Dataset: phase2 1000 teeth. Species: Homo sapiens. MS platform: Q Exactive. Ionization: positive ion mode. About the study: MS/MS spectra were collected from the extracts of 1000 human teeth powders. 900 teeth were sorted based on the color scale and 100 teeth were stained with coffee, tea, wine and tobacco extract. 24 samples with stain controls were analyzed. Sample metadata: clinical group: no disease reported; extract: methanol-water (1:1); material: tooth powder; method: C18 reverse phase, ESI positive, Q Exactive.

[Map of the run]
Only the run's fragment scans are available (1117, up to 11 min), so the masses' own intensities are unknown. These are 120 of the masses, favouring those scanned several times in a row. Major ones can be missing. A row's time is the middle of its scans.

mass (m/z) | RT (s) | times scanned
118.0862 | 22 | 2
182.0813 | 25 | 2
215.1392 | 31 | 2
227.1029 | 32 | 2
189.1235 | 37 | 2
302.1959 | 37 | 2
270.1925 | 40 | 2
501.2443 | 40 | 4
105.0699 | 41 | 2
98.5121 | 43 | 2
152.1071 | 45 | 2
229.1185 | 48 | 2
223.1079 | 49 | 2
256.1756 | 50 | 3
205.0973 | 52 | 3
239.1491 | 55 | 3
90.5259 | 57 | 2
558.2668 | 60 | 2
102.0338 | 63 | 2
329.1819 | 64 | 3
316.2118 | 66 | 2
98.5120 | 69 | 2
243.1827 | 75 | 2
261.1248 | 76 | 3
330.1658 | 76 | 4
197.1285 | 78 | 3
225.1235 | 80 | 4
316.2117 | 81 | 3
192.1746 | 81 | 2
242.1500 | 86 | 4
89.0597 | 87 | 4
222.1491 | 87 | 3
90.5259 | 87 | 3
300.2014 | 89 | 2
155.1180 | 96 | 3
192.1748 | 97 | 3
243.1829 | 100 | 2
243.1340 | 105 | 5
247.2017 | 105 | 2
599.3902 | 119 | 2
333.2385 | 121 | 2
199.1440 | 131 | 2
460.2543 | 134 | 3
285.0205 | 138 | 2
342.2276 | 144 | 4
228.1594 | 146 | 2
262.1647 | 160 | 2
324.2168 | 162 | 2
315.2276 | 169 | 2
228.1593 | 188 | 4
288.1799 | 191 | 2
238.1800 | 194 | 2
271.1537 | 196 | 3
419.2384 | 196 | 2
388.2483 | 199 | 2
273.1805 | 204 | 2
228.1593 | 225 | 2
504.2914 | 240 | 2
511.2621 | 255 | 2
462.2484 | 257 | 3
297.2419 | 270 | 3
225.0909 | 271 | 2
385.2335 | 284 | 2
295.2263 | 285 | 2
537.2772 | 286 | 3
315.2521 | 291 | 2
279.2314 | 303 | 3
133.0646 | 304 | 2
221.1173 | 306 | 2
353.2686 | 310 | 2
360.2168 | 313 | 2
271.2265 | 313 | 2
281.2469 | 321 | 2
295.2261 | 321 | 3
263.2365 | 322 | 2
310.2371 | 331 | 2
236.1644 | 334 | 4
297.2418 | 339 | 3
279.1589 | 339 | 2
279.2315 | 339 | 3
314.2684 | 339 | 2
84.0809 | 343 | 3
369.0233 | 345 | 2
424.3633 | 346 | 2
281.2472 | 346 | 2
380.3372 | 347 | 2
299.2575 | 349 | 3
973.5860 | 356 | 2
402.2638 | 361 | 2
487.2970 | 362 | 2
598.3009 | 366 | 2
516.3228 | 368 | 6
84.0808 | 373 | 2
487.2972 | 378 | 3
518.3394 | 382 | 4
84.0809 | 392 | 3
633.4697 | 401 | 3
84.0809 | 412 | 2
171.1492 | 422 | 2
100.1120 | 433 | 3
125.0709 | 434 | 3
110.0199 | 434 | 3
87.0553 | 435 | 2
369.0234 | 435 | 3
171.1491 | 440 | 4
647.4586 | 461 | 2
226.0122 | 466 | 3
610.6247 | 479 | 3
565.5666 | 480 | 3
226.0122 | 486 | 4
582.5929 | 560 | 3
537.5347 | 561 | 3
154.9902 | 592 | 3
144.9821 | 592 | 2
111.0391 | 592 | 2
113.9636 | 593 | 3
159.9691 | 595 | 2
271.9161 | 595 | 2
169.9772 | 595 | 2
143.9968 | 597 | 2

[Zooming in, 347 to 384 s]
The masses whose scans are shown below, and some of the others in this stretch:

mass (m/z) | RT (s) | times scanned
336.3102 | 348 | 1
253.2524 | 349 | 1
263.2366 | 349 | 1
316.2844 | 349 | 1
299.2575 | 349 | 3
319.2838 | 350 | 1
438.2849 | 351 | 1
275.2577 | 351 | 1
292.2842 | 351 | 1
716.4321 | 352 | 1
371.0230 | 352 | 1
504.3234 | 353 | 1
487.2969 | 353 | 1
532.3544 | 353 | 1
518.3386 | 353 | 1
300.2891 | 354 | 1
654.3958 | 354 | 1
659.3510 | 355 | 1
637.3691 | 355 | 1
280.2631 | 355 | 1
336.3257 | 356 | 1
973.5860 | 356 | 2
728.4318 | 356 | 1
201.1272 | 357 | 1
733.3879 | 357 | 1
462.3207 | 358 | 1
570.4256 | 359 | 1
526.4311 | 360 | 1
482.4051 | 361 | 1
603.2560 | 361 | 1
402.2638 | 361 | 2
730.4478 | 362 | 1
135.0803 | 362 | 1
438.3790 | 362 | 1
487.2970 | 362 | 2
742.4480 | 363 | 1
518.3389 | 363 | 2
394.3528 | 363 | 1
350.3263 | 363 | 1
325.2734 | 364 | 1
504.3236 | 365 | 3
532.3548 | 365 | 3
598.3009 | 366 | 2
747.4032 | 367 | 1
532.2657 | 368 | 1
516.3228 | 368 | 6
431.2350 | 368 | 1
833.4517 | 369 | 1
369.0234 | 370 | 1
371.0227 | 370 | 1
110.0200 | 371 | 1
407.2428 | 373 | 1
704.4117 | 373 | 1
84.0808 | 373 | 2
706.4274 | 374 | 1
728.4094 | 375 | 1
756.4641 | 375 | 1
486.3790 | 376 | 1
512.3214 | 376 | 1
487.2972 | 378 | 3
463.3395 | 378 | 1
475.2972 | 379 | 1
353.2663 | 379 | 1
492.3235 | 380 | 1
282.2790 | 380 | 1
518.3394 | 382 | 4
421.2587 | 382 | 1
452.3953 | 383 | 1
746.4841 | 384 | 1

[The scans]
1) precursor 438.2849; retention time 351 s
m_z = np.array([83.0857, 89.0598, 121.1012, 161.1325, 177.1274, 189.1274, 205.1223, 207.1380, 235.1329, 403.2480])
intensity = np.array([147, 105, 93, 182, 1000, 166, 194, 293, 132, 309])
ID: Assigned product ions: 403.2480 C24H35O5+, 177.1274 C12H17O+. C24H40NO6+; most likely C24H36O6 as [M+NH4]+. No structure assigned.

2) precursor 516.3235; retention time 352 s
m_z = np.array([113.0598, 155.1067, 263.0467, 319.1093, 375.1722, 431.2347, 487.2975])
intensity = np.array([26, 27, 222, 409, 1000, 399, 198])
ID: Best ion formula, uncertain: C32H42N3O3+. A better scan would help confirm this.

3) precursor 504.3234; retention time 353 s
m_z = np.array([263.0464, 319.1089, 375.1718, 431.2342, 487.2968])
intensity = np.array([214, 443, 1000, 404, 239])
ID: Mass differences fit NH3 to 487.2968. Assigned product ions: 487.2968 C29H44O4P+, 431.2342 C25H36O4P+, 375.1718 C21H28O4P+, 319.1089 C17H20O4P+, 263.0464 C13H12O4P+. [M+NH4]+ of C29H43O4P; best candidate, uncertain: CC(C)(C)c1cc2c(c(C(C)(C)C)c1)OP(=O)(O)Oc1c(cc(C(C)(C)C)cc1C(C)(C)C)C2.
Chance of each structure for C29H43O4P [M+NH4]+: 0.63 CC(C)(C)c1cc2c(c(C(C)(C)C)c1)OP(=O)(O)Oc1c(cc(C(C)(C)C)cc1C(C)(C)C)C2; 0.37 other

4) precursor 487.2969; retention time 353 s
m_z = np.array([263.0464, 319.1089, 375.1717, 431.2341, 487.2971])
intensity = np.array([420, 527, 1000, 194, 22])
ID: Mass differences fit C4H8 to 431.2341. Assigned ions: 375.1717 C21H28O4P+, 319.1089 C17H20O4P+, 263.0464 C13H12O4P+. [M+H]+ of C29H43O4P; best candidate, uncertain: CC(C)(C)c1cc2c(c(C(C)(C)C)c1)OP(=O)(O)Oc1c(cc(C(C)(C)C)cc1C(C)(C)C)C2. Class: Organic phosphoric acids and derivatives.
Chance of each structure for C29H43O4P [M+H]+: 0.54 CC(C)(C)c1cc2c(c(C(C)(C)C)c1)OP(=O)(O)Oc1c(cc(C(C)(C)C)cc1C(C)(C)C)C2; 0.04 CC(C)(C)c1ccc2c(C(C)(C)C)c1Cc1c(C(C)(C)C)ccc(c1C(C)(C)C)OP(=O)(O)O2; 0.04 COP1(=O)Oc2c(cc(C(C)(C)C)cc2C(C)(C)C)-c2cc(C(C)(C)C)cc(C(C)(C)C)c2O1; 0.04 CC(C)(C)c1cc2c(c(C(C)(C)C)c1)Cc1c(cc(C(C)(C)C)cc1C(C)(C)C)OP(=O)(O)O2; 0.34 other

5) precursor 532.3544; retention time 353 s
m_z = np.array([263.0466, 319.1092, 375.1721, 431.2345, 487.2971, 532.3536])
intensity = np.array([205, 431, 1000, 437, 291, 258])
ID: Mass differences fit C2H7N to 487.2971. Tentative formulas, best first: C31H51NO4P+ 0.38. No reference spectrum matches.

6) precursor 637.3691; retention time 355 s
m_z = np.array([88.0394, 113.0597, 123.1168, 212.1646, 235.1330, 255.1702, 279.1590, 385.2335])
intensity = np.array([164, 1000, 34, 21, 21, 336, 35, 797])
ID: C33H53N2O10+; most likely C33H52N2O10 as [M+H]+. No structure assigned. Class: Carboxylic acids and derivatives. A better scan would help confirm this.

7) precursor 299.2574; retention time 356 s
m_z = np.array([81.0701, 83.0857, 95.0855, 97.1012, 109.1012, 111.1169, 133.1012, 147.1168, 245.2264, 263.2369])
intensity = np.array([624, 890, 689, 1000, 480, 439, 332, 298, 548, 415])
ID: Mass differences fit 2 H2O to 263.2369, 3 H2O to 245.2264. C18H35O3+; most likely C18H34O3 as [M+H]+. No structure assigned.
Chance of each structure for C18H34O3 [M+H]+: 0.31 FA 18:1+1O, CCCCCCCCC1OC1CCCCCCCC(=O)O; 0.05 10-Oxooctadecanoic acid, CCCCCCCCC(=O)CCCCCCCCC(=O)O; 0.04 12-Oxooctadecanoic acid, CCCCCCC(=O)CCCCCCCCCCC(=O)O; 0.60 other

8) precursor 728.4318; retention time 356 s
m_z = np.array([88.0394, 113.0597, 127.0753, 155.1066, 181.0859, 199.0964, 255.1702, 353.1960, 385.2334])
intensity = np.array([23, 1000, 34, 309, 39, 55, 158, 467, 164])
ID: Small ions: 155.1066 C9H15O2+, 113.0597 C6H9O2+. Tentative formulas, best first: C36H62N3O12+ 0.29. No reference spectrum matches.

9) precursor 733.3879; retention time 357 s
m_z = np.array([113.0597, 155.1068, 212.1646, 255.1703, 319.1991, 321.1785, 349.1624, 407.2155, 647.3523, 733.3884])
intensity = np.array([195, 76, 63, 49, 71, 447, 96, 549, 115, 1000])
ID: Small ions: 155.1068 C9H15O2+, 113.0597 C6H9O2+. No formula scored well. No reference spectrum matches.

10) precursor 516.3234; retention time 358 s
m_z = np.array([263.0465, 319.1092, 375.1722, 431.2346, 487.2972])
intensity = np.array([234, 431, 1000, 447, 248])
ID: Best ion formula, uncertain: C32H42N3O3+. A better scan would help confirm this.

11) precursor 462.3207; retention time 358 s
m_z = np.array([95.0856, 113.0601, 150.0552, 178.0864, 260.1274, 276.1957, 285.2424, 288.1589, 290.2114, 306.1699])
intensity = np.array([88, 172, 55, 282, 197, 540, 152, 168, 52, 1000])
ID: Fragments: 306.1699 C17H24NO4+, 276.1957 C17H26NO2+, 260.1274 C15H18NO3+, 178.0864 C10H12NO2+. Composition C27H44NO5+; not identified further. Class: Benzene and substituted derivatives.

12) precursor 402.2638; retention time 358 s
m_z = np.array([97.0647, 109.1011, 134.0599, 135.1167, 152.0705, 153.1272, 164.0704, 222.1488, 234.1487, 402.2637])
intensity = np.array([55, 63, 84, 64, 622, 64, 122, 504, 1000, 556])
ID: Peaks explained: 234.1487 C14H20NO2+, 222.1488 C13H20NO2+, 164.0704 C9H10NO2+, 152.0705 C8H10NO2+. C24H36NO4+; most likely C24H35NO4 as [M+H]+. No structure assigned.

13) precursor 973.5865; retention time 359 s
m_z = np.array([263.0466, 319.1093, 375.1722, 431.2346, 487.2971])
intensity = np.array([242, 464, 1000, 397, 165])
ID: Appears at about the same time as scan 4, and the two masses fit one molecule, C29H43O4P, as [M+H]+ there and [2M+H]+ here. That would make the ion C58H87O8P2+.

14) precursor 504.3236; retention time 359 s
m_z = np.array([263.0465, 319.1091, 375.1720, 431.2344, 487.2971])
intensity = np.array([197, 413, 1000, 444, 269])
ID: Mass differences fit NH3 to 487.2971. Peaks explained: 487.2971 C29H44O4P+, 431.2344 C25H36O4P+, 375.1720 C21H28O4P+, 319.1091 C17H20O4P+. [M+NH4]+ of C29H43O4P; best candidate, uncertain: CC(C)(C)c1cc2c(c(C(C)(C)C)c1)OP(=O)(O)Oc1c(cc(C(C)(C)C)cc1C(C)(C)C)C2.
Chance of each structure for C29H43O4P [M+NH4]+: 0.63 CC(C)(C)c1cc2c(c(C(C)(C)C)c1)OP(=O)(O)Oc1c(cc(C(C)(C)C)cc1C(C)(C)C)C2; 0.37 other

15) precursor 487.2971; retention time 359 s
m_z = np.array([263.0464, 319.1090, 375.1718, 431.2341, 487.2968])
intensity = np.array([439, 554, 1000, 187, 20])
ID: Mass differences fit C4H8 to 431.2341. Peaks explained: 431.2341 C25H36O4P+, 375.1718 C21H28O4P+, 319.1090 C17H20O4P+, 263.0464 C13H12O4P+. [M+H]+ of C29H43O4P; best candidate, uncertain: CC(C)(C)c1cc2c(c(C(C)(C)C)c1)OP(=O)(O)Oc1c(cc(C(C)(C)C)cc1C(C)(C)C)C2. Class: Organic phosphoric acids and derivatives.
Chance of each structure for C29H43O4P [M+H]+: 0.54 CC(C)(C)c1cc2c(c(C(C)(C)C)c1)OP(=O)(O)Oc1c(cc(C(C)(C)C)cc1C(C)(C)C)C2; 0.04 CC(C)(C)c1ccc2c(C(C)(C)C)c1Cc1c(C(C)(C)C)ccc(c1C(C)(C)C)OP(=O)(O)O2; 0.04 COP1(=O)Oc2c(cc(C(C)(C)C)cc2C(C)(C)C)-c2cc(C(C)(C)C)cc(C(C)(C)C)c2O1; 0.04 CC(C)(C)c1cc2c(c(C(C)(C)C)c1)Cc1c(cc(C(C)(C)C)cc1C(C)(C)C)OP(=O)(O)O2; 0.34 other

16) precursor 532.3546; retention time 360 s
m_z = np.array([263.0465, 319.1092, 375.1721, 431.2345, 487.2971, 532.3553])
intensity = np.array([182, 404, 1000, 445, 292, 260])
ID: Mass differences fit C2H7N to 487.2971. Tentative formulas, best first: C31H51NO4P+ 0.38. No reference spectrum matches.

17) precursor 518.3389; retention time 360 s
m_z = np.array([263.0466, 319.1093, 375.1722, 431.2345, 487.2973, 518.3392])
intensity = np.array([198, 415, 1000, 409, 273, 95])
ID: Mass differences fit CH5N to 487.2973. Tentative formulas, best first: C30H49NO4P+ 0.38. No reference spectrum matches.

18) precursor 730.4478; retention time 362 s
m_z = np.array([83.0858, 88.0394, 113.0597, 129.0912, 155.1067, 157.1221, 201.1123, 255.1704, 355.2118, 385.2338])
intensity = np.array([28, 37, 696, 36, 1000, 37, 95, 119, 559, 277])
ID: Small ions: 155.1067 C9H15O2+, 113.0597 C6H9O2+. Tentative formulas, best first: C36H64N3O12+ 0.12. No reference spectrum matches.

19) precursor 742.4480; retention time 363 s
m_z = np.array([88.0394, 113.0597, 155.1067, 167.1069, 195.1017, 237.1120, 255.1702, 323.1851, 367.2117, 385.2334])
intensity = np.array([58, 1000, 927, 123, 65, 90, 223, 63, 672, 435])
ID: Small ions: 155.1067 C9H15O2+, 113.0597 C6H9O2+, 88.0394 C3H6NO2+. Tentative formulas, best first: C37H64N3O12+ 0.20. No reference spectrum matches.

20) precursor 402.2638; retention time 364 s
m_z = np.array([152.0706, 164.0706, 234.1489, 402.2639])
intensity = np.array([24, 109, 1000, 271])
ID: Peaks explained: 234.1489 C14H20NO2+, 164.0706 C9H10NO2+. C24H36NO4+; most likely C24H35NO4 as [M+H]+. No structure assigned.

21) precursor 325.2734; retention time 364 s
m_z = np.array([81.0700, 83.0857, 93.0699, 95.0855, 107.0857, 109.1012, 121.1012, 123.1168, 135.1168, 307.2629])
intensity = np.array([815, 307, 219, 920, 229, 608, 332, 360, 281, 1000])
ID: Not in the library, but it fragments like FA 20:3 offset by +18.0106 = +H2O. That gives C20H37O3+. Likely change: water added: a hydrated form, or a less dehydrated ion of the same compound. The scaffold is a hypothesis.

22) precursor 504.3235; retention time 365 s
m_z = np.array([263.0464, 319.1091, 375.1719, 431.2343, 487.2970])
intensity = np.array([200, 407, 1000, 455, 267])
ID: Mass differences fit NH3 to 487.2970. Assigned ions: 487.2970 C29H44O4P+, 431.2343 C25H36O4P+, 375.1719 C21H28O4P+, 319.1091 C17H20O4P+, 263.0464 C13H12O4P+. [M+NH4]+ of C29H43O4P; best candidate, uncertain: CC(C)(C)c1cc2c(c(C(C)(C)C)c1)OP(=O)(O)Oc1c(cc(C(C)(C)C)cc1C(C)(C)C)C2.
Chance of each structure for C29H43O4P [M+NH4]+: 0.63 CC(C)(C)c1cc2c(c(C(C)(C)C)c1)OP(=O)(O)Oc1c(cc(C(C)(C)C)cc1C(C)(C)C)C2; 0.37 other

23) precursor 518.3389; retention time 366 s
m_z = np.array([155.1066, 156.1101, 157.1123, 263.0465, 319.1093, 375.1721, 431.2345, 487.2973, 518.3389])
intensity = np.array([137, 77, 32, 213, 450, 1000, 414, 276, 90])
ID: Mass differences fit CH5N to 487.2973. Small ions: 155.1066 C9H15O2+. Tentative formulas, best first: C30H49NO4P+ 0.33. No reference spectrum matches.

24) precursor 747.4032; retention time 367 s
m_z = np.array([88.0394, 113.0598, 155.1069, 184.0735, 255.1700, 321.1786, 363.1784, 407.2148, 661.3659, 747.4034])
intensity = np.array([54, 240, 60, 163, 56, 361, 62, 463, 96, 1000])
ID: Small ions: 155.1069 C9H15O2+, 113.0598 C6H9O2+, 88.0394 C3H6NO2+. No formula scored well. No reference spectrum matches.

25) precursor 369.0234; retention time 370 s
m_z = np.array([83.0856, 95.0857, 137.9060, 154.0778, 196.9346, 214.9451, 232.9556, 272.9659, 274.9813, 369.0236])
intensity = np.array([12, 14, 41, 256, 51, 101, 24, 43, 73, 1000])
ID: Reads as inorganic or metal-containing ion.

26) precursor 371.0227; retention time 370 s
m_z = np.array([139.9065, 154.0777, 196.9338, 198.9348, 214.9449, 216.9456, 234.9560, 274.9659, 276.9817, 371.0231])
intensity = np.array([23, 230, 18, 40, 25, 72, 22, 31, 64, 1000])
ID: Reads as inorganic or metal-containing ion.

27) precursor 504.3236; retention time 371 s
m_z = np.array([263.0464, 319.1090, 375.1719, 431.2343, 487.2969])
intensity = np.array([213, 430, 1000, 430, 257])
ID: Mass differences fit NH3 to 487.2969. Fragments: 487.2969 C29H44O4P+, 431.2343 C25H36O4P+, 375.1719 C21H28O4P+, 319.1090 C17H20O4P+, 263.0464 C13H12O4P+. [M+NH4]+ of C29H43O4P; best candidate, uncertain: CC(C)(C)c1cc2c(c(C(C)(C)C)c1)OP(=O)(O)Oc1c(cc(C(C)(C)C)cc1C(C)(C)C)C2.
Chance of each structure for C29H43O4P [M+NH4]+: 0.63 CC(C)(C)c1cc2c(c(C(C)(C)C)c1)OP(=O)(O)Oc1c(cc(C(C)(C)C)cc1C(C)(C)C)C2; 0.37 other

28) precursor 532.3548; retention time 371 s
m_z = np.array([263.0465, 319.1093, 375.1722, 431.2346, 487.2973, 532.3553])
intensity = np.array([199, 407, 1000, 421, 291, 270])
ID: Mass differences fit C2H7N to 487.2973. Tentative formulas, best first: C31H51NO4P+ 0.38. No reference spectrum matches.

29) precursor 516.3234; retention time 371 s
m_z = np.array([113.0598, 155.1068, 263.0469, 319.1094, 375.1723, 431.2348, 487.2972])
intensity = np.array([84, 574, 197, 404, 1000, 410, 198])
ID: Best ion formula, uncertain: C30H47NO4P+. This ion alone may not settle the call.

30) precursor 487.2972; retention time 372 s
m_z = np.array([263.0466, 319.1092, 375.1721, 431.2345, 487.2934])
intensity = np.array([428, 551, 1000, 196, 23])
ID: Mass differences fit C4H8 to 431.2345. [M+H]+ of C29H43O4P; best candidate, uncertain: CC(C)(C)c1cc2c(c(C(C)(C)C)c1)OP(=O)(O)Oc1c(cc(C(C)(C)C)cc1C(C)(C)C)C2. Class: Organic phosphoric acids and derivatives.
Chance of each structure for C29H43O4P [M+H]+: 0.54 CC(C)(C)c1cc2c(c(C(C)(C)C)c1)OP(=O)(O)Oc1c(cc(C(C)(C)C)cc1C(C)(C)C)C2; 0.04 CC(C)(C)c1ccc2c(C(C)(C)C)c1Cc1c(C(C)(C)C)ccc(c1C(C)(C)C)OP(=O)(O)O2; 0.04 COP1(=O)Oc2c(cc(C(C)(C)C)cc2C(C)(C)C)-c2cc(C(C)(C)C)cc(C(C)(C)C)c2O1; 0.04 CC(C)(C)c1cc2c(c(C(C)(C)C)c1)Cc1c(cc(C(C)(C)C)cc1C(C)(C)C)OP(=O)(O)O2; 0.34 other

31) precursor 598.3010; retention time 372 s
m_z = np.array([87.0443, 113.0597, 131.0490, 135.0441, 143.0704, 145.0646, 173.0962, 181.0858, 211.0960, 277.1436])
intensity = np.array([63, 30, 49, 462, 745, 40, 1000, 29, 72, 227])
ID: Assigned ions: 277.1436 C16H21O4+, 173.0962 C12H13O+, 143.0704 C7H11O3+, 135.0441 C8H7O2+. [M+NH4]+ of C33H40O9; best candidate, uncertain: C=C(C)C(=O)OCC(O)COc1ccc(C(C)(C)c2ccc(OCC(COC(=O)C(=C)C)OC(=O)C(=C)C)cc2)cc1. Class: Benzene and substituted derivatives.
Chance of each structure for C33H40O9 [M+NH4]+: 0.67 C=C(C)C(=O)OCC(O)COc1ccc(C(C)(C)c2ccc(OCC(COC(=O)C(=C)C)OC(=O)C(=C)C)cc2)cc1; 0.05 C=C(C)OC(=O)CC(O)COc1ccc(C(C)(C)c2ccc(OCC(COC(=O)C(=C)C)OC(=O)C(=C)C)cc2)cc1; 0.28 other

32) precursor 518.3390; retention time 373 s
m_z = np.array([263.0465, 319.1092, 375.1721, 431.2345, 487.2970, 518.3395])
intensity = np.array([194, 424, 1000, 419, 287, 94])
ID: Mass differences fit CH5N to 487.2970. Tentative formulas, best first: C30H49NO4P+ 0.44. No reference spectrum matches.

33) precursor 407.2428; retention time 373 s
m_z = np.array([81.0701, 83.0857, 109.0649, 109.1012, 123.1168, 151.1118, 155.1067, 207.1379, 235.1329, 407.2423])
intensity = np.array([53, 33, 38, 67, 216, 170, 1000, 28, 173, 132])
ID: Composition C23H35O6+; not identified further.

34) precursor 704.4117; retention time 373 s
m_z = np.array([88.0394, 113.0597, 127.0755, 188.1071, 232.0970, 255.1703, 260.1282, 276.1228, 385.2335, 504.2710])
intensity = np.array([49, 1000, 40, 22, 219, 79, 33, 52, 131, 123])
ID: Small ions: 113.0597 C6H9O2+. Tentative formulas, best first: C37H58N3O10+ 0.17. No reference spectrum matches.

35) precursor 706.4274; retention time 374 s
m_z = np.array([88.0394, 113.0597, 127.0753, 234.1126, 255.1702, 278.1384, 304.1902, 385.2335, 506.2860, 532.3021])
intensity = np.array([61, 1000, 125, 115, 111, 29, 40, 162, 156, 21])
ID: Best ion formula, uncertain: C37H60N3O10+.

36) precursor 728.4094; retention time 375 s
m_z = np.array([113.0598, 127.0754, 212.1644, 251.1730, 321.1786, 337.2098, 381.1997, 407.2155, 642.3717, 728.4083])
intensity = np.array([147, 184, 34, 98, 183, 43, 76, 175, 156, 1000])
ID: Small ions: 127.0754 C7H11O2+, 113.0598 C6H9O2+. Tentative formulas, best first: C37H59N3NaO10+ 0.56. The first would be C37H59N3O10 as [M+Na]+. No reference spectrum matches.

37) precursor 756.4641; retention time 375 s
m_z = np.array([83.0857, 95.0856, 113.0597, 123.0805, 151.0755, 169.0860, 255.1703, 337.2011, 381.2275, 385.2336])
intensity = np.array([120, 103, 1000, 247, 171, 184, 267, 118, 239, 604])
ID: Small ions: 123.0805 C8H11O+, 113.0597 C6H9O2+, 95.0856 C7H11+, 83.0857 C6H11+. Tentative formulas, best first: C38H66N3O12+ 0.20. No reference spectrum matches.

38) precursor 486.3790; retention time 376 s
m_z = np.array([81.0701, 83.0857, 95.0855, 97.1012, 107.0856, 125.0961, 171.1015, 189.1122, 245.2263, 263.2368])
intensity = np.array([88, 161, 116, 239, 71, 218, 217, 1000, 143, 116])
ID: Fragments: 189.1122 C9H17O4+, 97.1012 C7H13+. C27H52NO6+; most likely C27H48O6 as [M+NH4]+. No structure assigned.

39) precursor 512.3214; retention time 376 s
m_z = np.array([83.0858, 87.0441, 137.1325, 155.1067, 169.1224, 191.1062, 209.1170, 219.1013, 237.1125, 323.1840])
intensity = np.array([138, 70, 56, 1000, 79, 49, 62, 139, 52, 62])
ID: C27H46NO8+; most likely C27H42O8 as [M+NH4]+. No structure assigned. Class: Carboxylic acids and derivatives.

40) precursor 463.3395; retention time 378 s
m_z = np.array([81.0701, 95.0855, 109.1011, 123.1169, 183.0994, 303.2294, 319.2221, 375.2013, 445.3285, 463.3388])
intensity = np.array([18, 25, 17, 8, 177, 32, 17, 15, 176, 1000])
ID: C26H48NaO5+; most likely C26H48O5 as [M+Na]+. No structure assigned.

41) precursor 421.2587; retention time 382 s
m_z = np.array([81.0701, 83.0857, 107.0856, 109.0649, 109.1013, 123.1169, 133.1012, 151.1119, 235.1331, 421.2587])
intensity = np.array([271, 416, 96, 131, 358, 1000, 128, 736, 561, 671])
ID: Composition C24H37O6+; not identified further.

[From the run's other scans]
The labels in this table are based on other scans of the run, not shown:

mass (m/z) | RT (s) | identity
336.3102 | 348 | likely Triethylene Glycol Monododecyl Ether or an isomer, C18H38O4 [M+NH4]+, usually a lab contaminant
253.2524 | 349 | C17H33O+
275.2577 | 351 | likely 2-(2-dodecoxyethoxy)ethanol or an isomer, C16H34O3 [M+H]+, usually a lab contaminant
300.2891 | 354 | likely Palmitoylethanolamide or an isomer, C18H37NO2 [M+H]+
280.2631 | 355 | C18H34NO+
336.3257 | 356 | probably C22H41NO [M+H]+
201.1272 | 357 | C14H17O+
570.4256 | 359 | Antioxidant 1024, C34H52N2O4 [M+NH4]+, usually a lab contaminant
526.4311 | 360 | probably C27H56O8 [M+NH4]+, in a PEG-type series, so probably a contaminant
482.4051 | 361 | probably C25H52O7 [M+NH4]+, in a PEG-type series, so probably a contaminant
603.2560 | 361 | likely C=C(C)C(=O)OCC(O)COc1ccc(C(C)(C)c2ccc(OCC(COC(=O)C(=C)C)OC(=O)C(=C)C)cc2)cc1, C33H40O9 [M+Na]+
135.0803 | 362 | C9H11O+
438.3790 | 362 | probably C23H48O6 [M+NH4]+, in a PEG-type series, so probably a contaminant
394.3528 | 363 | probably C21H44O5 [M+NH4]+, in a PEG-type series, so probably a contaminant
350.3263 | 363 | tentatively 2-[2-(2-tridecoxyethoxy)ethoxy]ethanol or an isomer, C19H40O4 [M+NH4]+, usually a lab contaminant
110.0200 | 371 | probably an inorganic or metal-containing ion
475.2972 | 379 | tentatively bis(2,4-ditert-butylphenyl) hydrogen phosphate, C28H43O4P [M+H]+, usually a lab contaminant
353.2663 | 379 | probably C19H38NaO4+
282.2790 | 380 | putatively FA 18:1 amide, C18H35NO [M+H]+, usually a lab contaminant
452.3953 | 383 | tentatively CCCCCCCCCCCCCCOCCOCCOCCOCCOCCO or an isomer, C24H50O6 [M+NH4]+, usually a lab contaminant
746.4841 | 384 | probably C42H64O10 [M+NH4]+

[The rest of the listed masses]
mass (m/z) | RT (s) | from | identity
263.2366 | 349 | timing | probably [M+H-2H2O]+ of the molecule that gives 299.2575 (C18H34O3)
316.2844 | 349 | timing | probably [M+NH4]+ of the molecule that gives 299.2575 (C18H34O3)
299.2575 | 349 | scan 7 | probably C18H34O3 [M+H]+
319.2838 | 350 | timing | probably [M+H]+ of the molecule that gives 336.3102 (likely Triethylene Glycol Monododecyl Ether or an isomer), usually a lab contaminant
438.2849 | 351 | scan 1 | probably C24H36O6 [M+NH4]+
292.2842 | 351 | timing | probably [M+NH4]+ of the molecule that gives 275.2577 (likely 2-(2-dodecoxyethoxy)ethanol or an isomer), usually a lab contaminant
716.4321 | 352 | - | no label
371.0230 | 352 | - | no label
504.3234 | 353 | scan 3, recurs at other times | tentatively CC(C)(C)c1cc2c(c(C(C)(C)C)c1)OP(=O)(O)Oc1c(cc(C(C)(C)C)cc1C(C)(C)C)C2, C29H43O4P [M+NH4]+, usually a lab contaminant (perhaps background, or a peak's tail)
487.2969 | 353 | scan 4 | tentatively CC(C)(C)c1cc2c(c(C(C)(C)C)c1)OP(=O)(O)Oc1c(cc(C(C)(C)C)cc1C(C)(C)C)C2, C29H43O4P [M+H]+, usually a lab contaminant
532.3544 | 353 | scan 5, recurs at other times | no label (perhaps background, or a peak's tail)
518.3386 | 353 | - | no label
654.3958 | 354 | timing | probably [M+NH4]+ of the molecule that gives 637.3691 (C33H52N2O10)
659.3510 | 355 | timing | probably [M+Na]+ of the molecule that gives 637.3691 (C33H52N2O10)
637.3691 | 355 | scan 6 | probably C33H52N2O10 [M+H]+
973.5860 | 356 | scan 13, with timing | probably [2M+H]+ of the molecule that gives 487.2969 (C29H43O4P), usually a lab contaminant
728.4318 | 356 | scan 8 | no label
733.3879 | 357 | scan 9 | no label
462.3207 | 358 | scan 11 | C27H44NO5+
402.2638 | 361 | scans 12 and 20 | probably C24H35NO4 [M+H]+
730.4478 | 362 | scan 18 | no label
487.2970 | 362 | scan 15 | tentatively CC(C)(C)c1cc2c(c(C(C)(C)C)c1)OP(=O)(O)Oc1c(cc(C(C)(C)C)cc1C(C)(C)C)C2, C29H43O4P [M+H]+, usually a lab contaminant
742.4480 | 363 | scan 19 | no label
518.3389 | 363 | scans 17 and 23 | no label
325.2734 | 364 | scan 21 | C20H37O3+
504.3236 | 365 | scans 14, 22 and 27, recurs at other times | tentatively CC(C)(C)c1cc2c(c(C(C)(C)C)c1)OP(=O)(O)Oc1c(cc(C(C)(C)C)cc1C(C)(C)C)C2, C29H43O4P [M+NH4]+, usually a lab contaminant (perhaps background, or a peak's tail)
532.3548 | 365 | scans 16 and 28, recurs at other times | no label (perhaps background, or a peak's tail)
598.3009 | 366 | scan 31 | tentatively C=C(C)C(=O)OCC(O)COc1ccc(C(C)(C)c2ccc(OCC(COC(=O)C(=C)C)OC(=O)C(=C)C)cc2)cc1, C33H40O9 [M+NH4]+
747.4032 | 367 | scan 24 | no label
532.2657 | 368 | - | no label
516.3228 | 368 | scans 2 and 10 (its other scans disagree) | tentatively C32H42N3O3+
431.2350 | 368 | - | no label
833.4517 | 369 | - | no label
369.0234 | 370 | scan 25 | probably an inorganic or metal-containing ion
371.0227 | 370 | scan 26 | probably an inorganic or metal-containing ion
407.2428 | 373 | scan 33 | C23H35O6+
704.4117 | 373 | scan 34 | no label
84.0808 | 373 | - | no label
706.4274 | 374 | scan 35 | tentatively C37H60N3O10+
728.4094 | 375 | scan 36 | no label
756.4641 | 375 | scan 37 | no label
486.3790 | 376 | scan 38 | probably C27H48O6 [M+NH4]+
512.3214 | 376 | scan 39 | probably C27H42O8 [M+NH4]+
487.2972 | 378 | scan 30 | tentatively CC(C)(C)c1cc2c(c(C(C)(C)C)c1)OP(=O)(O)Oc1c(cc(C(C)(C)C)cc1C(C)(C)C)C2, C29H43O4P [M+H]+, usually a lab contaminant
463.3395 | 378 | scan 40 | probably C26H48O5 [M+Na]+
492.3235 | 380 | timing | probably [M+NH4]+ of the molecule that gives 475.2972 (C28H43O4P), usually a lab contaminant
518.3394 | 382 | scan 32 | no label
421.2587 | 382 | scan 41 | C24H37O6+

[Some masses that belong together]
- At 348 s, 2 masses probably come from one molecule, likely Triethylene Glycol Monododecyl Ether or an isomer (C18H38O4), usually a lab contaminant: 336.3102 [M+NH4]+ and 319.2838 [M+H]+.
- At 349 s, 3 masses probably come from one molecule, C18H34O3: 299.2575 [M+H]+, 316.2844 [M+NH4]+ and 263.2366 [M+H-2H2O]+.
- At 351 s, 2 masses probably come from one molecule, likely 2-(2-dodecoxyethoxy)ethanol or an isomer (C16H34O3), usually a lab contaminant: 275.2577 [M+H]+ and 292.2842 [M+NH4]+.
- At 353 s, 2 masses probably come from one molecule, tentatively CC(C)(C)c1cc2c(c(C(C)(C)C)c1)OP(=O)(O)Oc1c(cc(C(C)(C)C)cc1C(C)(C)C)C2 (C29H43O4P), usually a lab contaminant: 487.2969 [M+H]+ and 973.5860 [2M+H]+.
- At 355 s, 3 masses probably come from one molecule, C33H52N2O10: 637.3691 [M+H]+, 659.3510 [M+Na]+ and 654.3958 [M+NH4]+.
- At 379 s, 2 masses probably come from one molecule, tentatively bis(2,4-ditert-butylphenyl) hydrogen phosphate (C28H43O4P), usually a lab contaminant: 475.2972 [M+H]+ and 492.3235 [M+NH4]+.